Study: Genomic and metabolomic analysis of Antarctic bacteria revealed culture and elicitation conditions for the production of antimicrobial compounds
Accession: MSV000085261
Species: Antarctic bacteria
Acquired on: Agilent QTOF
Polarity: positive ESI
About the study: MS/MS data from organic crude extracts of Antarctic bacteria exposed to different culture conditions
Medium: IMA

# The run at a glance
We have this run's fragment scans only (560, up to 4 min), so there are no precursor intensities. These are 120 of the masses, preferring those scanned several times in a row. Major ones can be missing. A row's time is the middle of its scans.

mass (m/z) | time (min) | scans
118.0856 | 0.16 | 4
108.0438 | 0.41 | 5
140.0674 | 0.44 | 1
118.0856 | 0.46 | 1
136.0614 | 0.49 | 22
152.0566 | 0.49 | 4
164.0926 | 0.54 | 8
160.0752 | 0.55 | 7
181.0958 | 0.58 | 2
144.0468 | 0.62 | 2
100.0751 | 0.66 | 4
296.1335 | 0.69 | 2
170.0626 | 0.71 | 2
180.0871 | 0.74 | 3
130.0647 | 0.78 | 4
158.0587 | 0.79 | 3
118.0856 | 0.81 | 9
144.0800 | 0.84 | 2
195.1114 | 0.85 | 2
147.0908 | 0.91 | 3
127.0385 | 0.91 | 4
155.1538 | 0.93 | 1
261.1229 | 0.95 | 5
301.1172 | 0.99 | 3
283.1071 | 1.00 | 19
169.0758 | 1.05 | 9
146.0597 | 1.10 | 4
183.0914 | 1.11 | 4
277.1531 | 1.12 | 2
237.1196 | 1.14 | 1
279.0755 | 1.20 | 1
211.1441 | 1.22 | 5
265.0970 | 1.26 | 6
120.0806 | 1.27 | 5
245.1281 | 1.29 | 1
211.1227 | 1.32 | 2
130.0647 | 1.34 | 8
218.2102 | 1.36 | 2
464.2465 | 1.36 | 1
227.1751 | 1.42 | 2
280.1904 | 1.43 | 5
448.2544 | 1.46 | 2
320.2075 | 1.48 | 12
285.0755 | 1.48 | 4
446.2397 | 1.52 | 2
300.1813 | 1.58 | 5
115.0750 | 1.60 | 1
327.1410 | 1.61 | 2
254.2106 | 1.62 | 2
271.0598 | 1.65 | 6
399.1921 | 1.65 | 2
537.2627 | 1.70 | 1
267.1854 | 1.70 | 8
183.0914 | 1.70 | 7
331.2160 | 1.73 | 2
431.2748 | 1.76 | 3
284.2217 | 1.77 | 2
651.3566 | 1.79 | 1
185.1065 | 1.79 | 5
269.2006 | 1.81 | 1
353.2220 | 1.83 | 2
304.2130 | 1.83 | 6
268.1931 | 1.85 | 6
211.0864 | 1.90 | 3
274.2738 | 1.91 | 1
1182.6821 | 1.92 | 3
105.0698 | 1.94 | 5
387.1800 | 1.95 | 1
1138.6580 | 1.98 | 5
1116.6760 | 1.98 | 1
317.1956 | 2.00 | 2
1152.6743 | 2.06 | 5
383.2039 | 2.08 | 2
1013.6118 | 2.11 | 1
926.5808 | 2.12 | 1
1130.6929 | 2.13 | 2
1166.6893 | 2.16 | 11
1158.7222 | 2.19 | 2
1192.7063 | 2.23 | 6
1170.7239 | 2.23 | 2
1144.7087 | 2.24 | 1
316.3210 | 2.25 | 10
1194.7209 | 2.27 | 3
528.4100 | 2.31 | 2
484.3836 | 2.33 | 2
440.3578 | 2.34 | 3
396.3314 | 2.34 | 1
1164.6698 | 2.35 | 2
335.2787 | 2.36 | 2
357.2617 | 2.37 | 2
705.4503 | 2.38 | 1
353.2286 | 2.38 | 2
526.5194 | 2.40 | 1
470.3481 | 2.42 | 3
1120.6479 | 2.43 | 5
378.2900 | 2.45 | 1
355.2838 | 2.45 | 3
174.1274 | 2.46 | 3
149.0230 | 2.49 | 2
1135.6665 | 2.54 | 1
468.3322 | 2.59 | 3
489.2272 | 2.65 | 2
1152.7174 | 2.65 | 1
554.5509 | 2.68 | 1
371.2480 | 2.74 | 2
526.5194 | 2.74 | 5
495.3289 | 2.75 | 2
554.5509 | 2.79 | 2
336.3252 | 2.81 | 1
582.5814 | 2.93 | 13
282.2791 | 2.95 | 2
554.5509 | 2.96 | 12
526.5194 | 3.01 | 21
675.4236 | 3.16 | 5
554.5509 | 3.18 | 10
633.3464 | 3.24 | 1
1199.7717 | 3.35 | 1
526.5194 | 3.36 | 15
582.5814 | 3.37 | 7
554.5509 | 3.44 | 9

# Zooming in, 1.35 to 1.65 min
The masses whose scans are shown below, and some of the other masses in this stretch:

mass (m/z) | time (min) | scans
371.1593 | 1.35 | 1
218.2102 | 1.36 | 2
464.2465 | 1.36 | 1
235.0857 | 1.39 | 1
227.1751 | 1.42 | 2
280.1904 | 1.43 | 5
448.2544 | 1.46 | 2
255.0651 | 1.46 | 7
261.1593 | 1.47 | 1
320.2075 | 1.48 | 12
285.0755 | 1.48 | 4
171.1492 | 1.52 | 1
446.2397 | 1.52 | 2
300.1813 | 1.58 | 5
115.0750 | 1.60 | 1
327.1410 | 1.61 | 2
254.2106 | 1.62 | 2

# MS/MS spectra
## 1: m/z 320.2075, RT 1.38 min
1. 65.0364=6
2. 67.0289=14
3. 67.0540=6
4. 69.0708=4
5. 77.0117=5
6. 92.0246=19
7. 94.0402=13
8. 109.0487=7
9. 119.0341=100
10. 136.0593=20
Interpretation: Low-mass fragments fit 67.0289 C3H3N2+. Ranked ion formulas (unconfirmed): C15H30NO6+, score 0.14.

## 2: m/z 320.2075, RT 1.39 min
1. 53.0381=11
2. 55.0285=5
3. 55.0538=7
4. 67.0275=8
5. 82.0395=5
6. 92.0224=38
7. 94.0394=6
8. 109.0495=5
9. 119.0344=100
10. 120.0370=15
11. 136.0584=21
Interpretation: Low-mass fragments fit 67.0275 C3H3N2+, 55.0538 C4H7+.

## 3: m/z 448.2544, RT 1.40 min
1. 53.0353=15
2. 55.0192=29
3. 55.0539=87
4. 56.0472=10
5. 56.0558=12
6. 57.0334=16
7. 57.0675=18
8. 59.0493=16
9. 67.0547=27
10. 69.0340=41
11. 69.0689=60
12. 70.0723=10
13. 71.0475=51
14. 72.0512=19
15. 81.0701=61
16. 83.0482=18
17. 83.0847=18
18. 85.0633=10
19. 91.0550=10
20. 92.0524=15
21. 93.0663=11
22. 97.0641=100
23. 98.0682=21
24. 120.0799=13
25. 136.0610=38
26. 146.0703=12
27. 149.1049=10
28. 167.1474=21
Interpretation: Low-mass fragments fit 83.0847 C6H11+, 81.0701 C6H9+, 69.0689 C5H9+, 67.0547 C5H7+, 59.0493 C3H7O+, 57.0334 C3H5O+, 55.0539 C4H7+, 55.0192 C3H3O+. Ranked ion formulas (unconfirmed): C21H38NO9+, score 0.33.

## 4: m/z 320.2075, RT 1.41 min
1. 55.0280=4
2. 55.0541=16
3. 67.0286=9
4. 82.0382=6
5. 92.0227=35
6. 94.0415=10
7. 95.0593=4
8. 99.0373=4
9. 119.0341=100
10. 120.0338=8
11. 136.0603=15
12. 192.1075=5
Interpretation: Low-mass fragments fit 82.0382 C3H4N3+, 67.0286 C3H3N2+, 55.0541 C4H7+.

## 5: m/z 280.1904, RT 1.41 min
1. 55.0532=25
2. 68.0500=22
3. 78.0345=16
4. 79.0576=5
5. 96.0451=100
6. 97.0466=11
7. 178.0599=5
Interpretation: C16H26NO3+; most likely C16H25NO3 as [M+H]+. No structure assigned.
Assigned peaks: m/z 55.0532 C4H7+; m/z 68.0500 C4H6N+; m/z 78.0345 C5H4N+; m/z 96.0451 C5H6NO+ loss of C11H20O2

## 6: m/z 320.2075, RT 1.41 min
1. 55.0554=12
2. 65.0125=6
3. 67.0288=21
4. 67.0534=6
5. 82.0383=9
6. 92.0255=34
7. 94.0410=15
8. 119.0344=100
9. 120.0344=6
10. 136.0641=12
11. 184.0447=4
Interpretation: Low-mass fragments fit 82.0383 C3H4N3+, 67.0288 C3H3N2+, 55.0554 C4H7+.

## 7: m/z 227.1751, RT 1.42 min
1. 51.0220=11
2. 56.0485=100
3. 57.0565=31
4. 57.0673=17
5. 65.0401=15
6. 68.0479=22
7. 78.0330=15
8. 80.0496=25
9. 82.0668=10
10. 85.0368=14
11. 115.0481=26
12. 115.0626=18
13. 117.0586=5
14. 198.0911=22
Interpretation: C12H23N2O2+; most likely C12H22N2O2 as [M+H]+. No structure assigned. This scan alone may not settle the call.
Assigned peaks: m/z 51.0220 C4H3+ loss of C8H20N2O2; m/z 56.0485 C3H6N+ loss of C9H17NO2; m/z 68.0479 C4H6N+ loss of C8H17NO2; m/z 78.0330 C5H4N+; m/z 80.0496 C5H6N+ loss of C7H17NO2
Ranked candidates for C12H22N2O2 [M+H]+: 1-N,2-N-bis(prop-2-enoxy)cyclohexane-1,2-diamine, C=CCONC1CCCCC1NOCC=C: 31%; 1-(2-aminoethylamino)-2-cyclooct-2-yn-1-yloxyethanol, NCCNC(O)COC1C#CCCCCC1: 3%; other: 66%

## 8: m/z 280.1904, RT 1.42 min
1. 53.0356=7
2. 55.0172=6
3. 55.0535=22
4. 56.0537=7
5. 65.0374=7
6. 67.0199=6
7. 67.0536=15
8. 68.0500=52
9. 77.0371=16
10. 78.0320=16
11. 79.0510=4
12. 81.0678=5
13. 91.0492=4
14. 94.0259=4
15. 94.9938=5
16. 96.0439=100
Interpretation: C16H26NO3+; most likely C16H25NO3 as [M+H]+. No structure assigned.
Assigned peaks: m/z 55.0172 C3H3O+; m/z 55.0535 C4H7+; m/z 65.0374 C5H5+; m/z 67.0536 C5H7+; m/z 68.0500 C4H6N+; m/z 77.0371 C6H5+; m/z 78.0320 C5H4N+; m/z 96.0439 C5H6NO+ loss of C11H20O2

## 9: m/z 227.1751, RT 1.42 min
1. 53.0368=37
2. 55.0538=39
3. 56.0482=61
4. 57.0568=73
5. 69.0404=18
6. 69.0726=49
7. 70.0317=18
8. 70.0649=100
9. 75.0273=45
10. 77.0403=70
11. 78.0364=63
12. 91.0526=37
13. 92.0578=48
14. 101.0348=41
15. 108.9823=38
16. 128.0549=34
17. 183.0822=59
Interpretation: Ion formula probably C12H23N2O2+. This scan alone may not settle the call.
Assigned peaks: m/z 53.0368 C4H5+ loss of C8H18N2O2; m/z 55.0538 C4H7+ loss of C8H16N2O2; m/z 56.0482 C3H6N+ loss of C9H17NO2; m/z 70.0649 C4H8N+ loss of C8H15NO2; m/z 91.0526 C7H7+; m/z 101.0348 C3H5N2O2+ loss of C9H18
Ranked candidates for C12H22N2O2 [M+H]+: 1-N,2-N-bis(prop-2-enoxy)cyclohexane-1,2-diamine, C=CCONC1CCCCC1NOCC=C: 10%; CC(=NOCC(O)CNC(C)(C)C)C1C=C1 (in silico): 8%; other: 82%

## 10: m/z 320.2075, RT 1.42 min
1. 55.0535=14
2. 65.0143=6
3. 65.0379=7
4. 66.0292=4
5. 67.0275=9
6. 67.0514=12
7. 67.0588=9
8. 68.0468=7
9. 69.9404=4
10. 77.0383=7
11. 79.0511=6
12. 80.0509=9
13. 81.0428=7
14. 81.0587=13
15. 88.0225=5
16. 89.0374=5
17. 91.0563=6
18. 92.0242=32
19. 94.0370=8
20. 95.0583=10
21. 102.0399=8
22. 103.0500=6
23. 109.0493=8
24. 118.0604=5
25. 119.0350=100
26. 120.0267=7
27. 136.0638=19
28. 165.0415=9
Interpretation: Low-mass fragments fit 67.0275 C3H3N2+, 55.0535 C4H7+.

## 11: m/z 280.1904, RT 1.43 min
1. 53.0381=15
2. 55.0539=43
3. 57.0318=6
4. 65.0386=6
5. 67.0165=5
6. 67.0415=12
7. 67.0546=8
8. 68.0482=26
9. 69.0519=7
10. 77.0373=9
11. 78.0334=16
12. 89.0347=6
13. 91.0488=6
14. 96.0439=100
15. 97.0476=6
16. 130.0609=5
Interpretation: C16H26NO3+; most likely C16H25NO3 as [M+H]+. No structure assigned.
Assigned peaks: m/z 53.0381 C4H5+; m/z 55.0539 C4H7+; m/z 57.0318 C3H5O+; m/z 65.0386 C5H5+; m/z 67.0165 C4H3O+; m/z 67.0546 C5H7+; m/z 68.0482 C4H6N+; m/z 77.0373 C6H5+; m/z 78.0334 C5H4N+; m/z 96.0439 C5H6NO+ loss of C11H20O2

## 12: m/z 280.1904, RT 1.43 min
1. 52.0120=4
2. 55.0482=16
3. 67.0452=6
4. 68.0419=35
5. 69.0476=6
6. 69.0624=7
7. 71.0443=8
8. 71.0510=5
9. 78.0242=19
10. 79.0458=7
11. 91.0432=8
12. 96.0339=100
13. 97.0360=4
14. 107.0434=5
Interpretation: The ion is C16H26NO3+. This scan alone may not settle the call. Some main peaks are unassigned, so the spectrum may be mixed.

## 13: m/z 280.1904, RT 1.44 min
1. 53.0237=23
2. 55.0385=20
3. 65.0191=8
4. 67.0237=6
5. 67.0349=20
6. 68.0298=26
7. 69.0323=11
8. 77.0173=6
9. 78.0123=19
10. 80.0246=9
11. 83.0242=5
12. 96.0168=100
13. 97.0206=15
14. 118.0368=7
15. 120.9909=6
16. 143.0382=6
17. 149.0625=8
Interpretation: The ion is C16H26NO3+. This scan alone may not settle the call. Some main peaks are unassigned, so the spectrum may be mixed.

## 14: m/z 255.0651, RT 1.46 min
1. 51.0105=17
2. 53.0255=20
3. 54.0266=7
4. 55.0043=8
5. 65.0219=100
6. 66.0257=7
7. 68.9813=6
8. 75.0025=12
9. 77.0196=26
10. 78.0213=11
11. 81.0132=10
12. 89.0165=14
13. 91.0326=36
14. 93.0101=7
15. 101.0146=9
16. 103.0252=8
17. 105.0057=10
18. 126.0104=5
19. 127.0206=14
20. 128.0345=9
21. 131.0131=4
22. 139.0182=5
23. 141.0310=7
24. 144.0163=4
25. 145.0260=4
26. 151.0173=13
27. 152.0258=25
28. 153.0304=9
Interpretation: Ion formula probably C15H11O4+. This scan alone may not settle the call. Some main peaks are unassigned, so the spectrum may be mixed.

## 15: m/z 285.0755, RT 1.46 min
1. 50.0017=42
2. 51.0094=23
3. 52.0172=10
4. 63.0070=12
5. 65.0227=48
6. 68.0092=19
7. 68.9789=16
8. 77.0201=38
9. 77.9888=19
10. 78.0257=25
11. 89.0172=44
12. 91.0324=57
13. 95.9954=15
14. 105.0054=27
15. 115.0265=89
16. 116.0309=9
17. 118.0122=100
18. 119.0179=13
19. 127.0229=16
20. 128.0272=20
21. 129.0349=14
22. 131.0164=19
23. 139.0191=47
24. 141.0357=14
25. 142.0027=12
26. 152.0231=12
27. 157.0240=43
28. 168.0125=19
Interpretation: The ion is C16H13O5+. This scan alone may not settle the call. Some main peaks are unassigned, so the spectrum may be mixed.

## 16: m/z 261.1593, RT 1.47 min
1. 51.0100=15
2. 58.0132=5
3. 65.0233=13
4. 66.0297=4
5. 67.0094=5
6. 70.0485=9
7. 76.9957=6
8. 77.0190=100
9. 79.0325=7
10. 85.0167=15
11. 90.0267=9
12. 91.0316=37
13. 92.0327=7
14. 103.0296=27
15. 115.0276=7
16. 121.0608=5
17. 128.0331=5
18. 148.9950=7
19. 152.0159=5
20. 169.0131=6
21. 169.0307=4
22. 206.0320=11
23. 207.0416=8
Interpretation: Ion formula probably C15H21N2O2+. This scan alone may not settle the call. Some main peaks are unassigned, so the spectrum may be mixed.

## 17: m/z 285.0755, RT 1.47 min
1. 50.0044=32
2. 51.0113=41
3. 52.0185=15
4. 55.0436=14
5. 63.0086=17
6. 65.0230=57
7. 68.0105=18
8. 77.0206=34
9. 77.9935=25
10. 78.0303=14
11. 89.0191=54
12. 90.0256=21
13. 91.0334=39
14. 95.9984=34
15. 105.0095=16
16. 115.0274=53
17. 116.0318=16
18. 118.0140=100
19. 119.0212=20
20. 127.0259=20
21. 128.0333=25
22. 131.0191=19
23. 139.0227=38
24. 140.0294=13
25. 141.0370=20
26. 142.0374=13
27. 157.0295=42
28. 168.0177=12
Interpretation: The ion is C16H13O5+. This scan alone may not settle the call. Some main peaks are unassigned, so the spectrum may be mixed.

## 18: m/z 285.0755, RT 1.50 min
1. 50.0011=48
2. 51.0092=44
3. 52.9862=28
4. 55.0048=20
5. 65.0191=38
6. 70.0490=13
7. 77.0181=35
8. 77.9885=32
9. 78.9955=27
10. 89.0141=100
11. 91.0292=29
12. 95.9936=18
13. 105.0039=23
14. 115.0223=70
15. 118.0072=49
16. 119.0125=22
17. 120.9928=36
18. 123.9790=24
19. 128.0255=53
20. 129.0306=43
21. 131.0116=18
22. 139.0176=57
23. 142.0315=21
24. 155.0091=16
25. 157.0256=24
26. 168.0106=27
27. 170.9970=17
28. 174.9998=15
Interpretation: The ion is C16H13O5+. This scan alone may not settle the call. Some main peaks are unassigned, so the spectrum may be mixed.

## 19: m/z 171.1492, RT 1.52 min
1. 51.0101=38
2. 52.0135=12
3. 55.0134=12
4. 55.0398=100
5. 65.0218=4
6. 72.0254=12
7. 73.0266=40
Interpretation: The ion is C9H19N2O+. This scan alone may not settle the call. Some main peaks are unassigned, so the spectrum may be mixed.

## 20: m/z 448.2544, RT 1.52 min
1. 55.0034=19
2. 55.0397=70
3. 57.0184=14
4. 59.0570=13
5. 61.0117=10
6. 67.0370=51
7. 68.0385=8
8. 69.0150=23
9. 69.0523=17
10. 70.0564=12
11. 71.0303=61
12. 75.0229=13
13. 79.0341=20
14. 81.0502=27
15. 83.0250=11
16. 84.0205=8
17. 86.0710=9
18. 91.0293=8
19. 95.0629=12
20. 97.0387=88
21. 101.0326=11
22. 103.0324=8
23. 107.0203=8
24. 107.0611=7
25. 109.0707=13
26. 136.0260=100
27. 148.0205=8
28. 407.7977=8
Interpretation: Low-mass fragments fit 101.0326 C3H5N2O2+, 83.0250 C3H3N2O+.

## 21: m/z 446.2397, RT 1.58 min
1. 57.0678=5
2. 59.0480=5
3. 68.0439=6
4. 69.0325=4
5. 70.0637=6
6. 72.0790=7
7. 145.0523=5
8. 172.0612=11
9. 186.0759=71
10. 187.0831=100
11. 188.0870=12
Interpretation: Low-mass fragments fit 72.0790 C4H10N+, 70.0637 C4H8N+.

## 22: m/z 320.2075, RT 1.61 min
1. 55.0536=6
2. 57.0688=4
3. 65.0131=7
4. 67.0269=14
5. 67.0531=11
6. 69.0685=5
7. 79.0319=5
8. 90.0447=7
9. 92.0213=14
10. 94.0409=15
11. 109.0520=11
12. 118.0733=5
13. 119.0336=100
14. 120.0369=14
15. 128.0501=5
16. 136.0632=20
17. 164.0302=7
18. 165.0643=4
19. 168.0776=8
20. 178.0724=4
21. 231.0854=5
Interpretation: Low-mass fragments fit 69.0685 C5H9+, 55.0536 C4H7+.

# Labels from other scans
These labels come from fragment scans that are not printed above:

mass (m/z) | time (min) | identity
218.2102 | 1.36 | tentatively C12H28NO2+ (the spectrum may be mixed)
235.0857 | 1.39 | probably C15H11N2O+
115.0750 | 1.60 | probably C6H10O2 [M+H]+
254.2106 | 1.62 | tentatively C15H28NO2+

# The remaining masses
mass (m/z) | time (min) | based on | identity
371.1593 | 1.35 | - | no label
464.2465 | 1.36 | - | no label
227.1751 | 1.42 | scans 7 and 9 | probably C12H22N2O2 [M+H]+
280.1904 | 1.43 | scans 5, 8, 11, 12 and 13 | probably C16H25NO3 [M+H]+
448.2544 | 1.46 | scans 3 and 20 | no label
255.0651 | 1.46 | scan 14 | tentatively C15H11O4+ (the spectrum may be mixed)
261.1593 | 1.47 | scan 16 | tentatively C15H21N2O2+ (the spectrum may be mixed)
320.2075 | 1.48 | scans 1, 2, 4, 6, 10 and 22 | no label
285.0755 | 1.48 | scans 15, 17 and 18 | probably C16H13O5+ (the spectrum may be mixed)
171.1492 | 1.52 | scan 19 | probably C9H19N2O+ (the spectrum may be mixed)
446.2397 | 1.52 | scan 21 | no label
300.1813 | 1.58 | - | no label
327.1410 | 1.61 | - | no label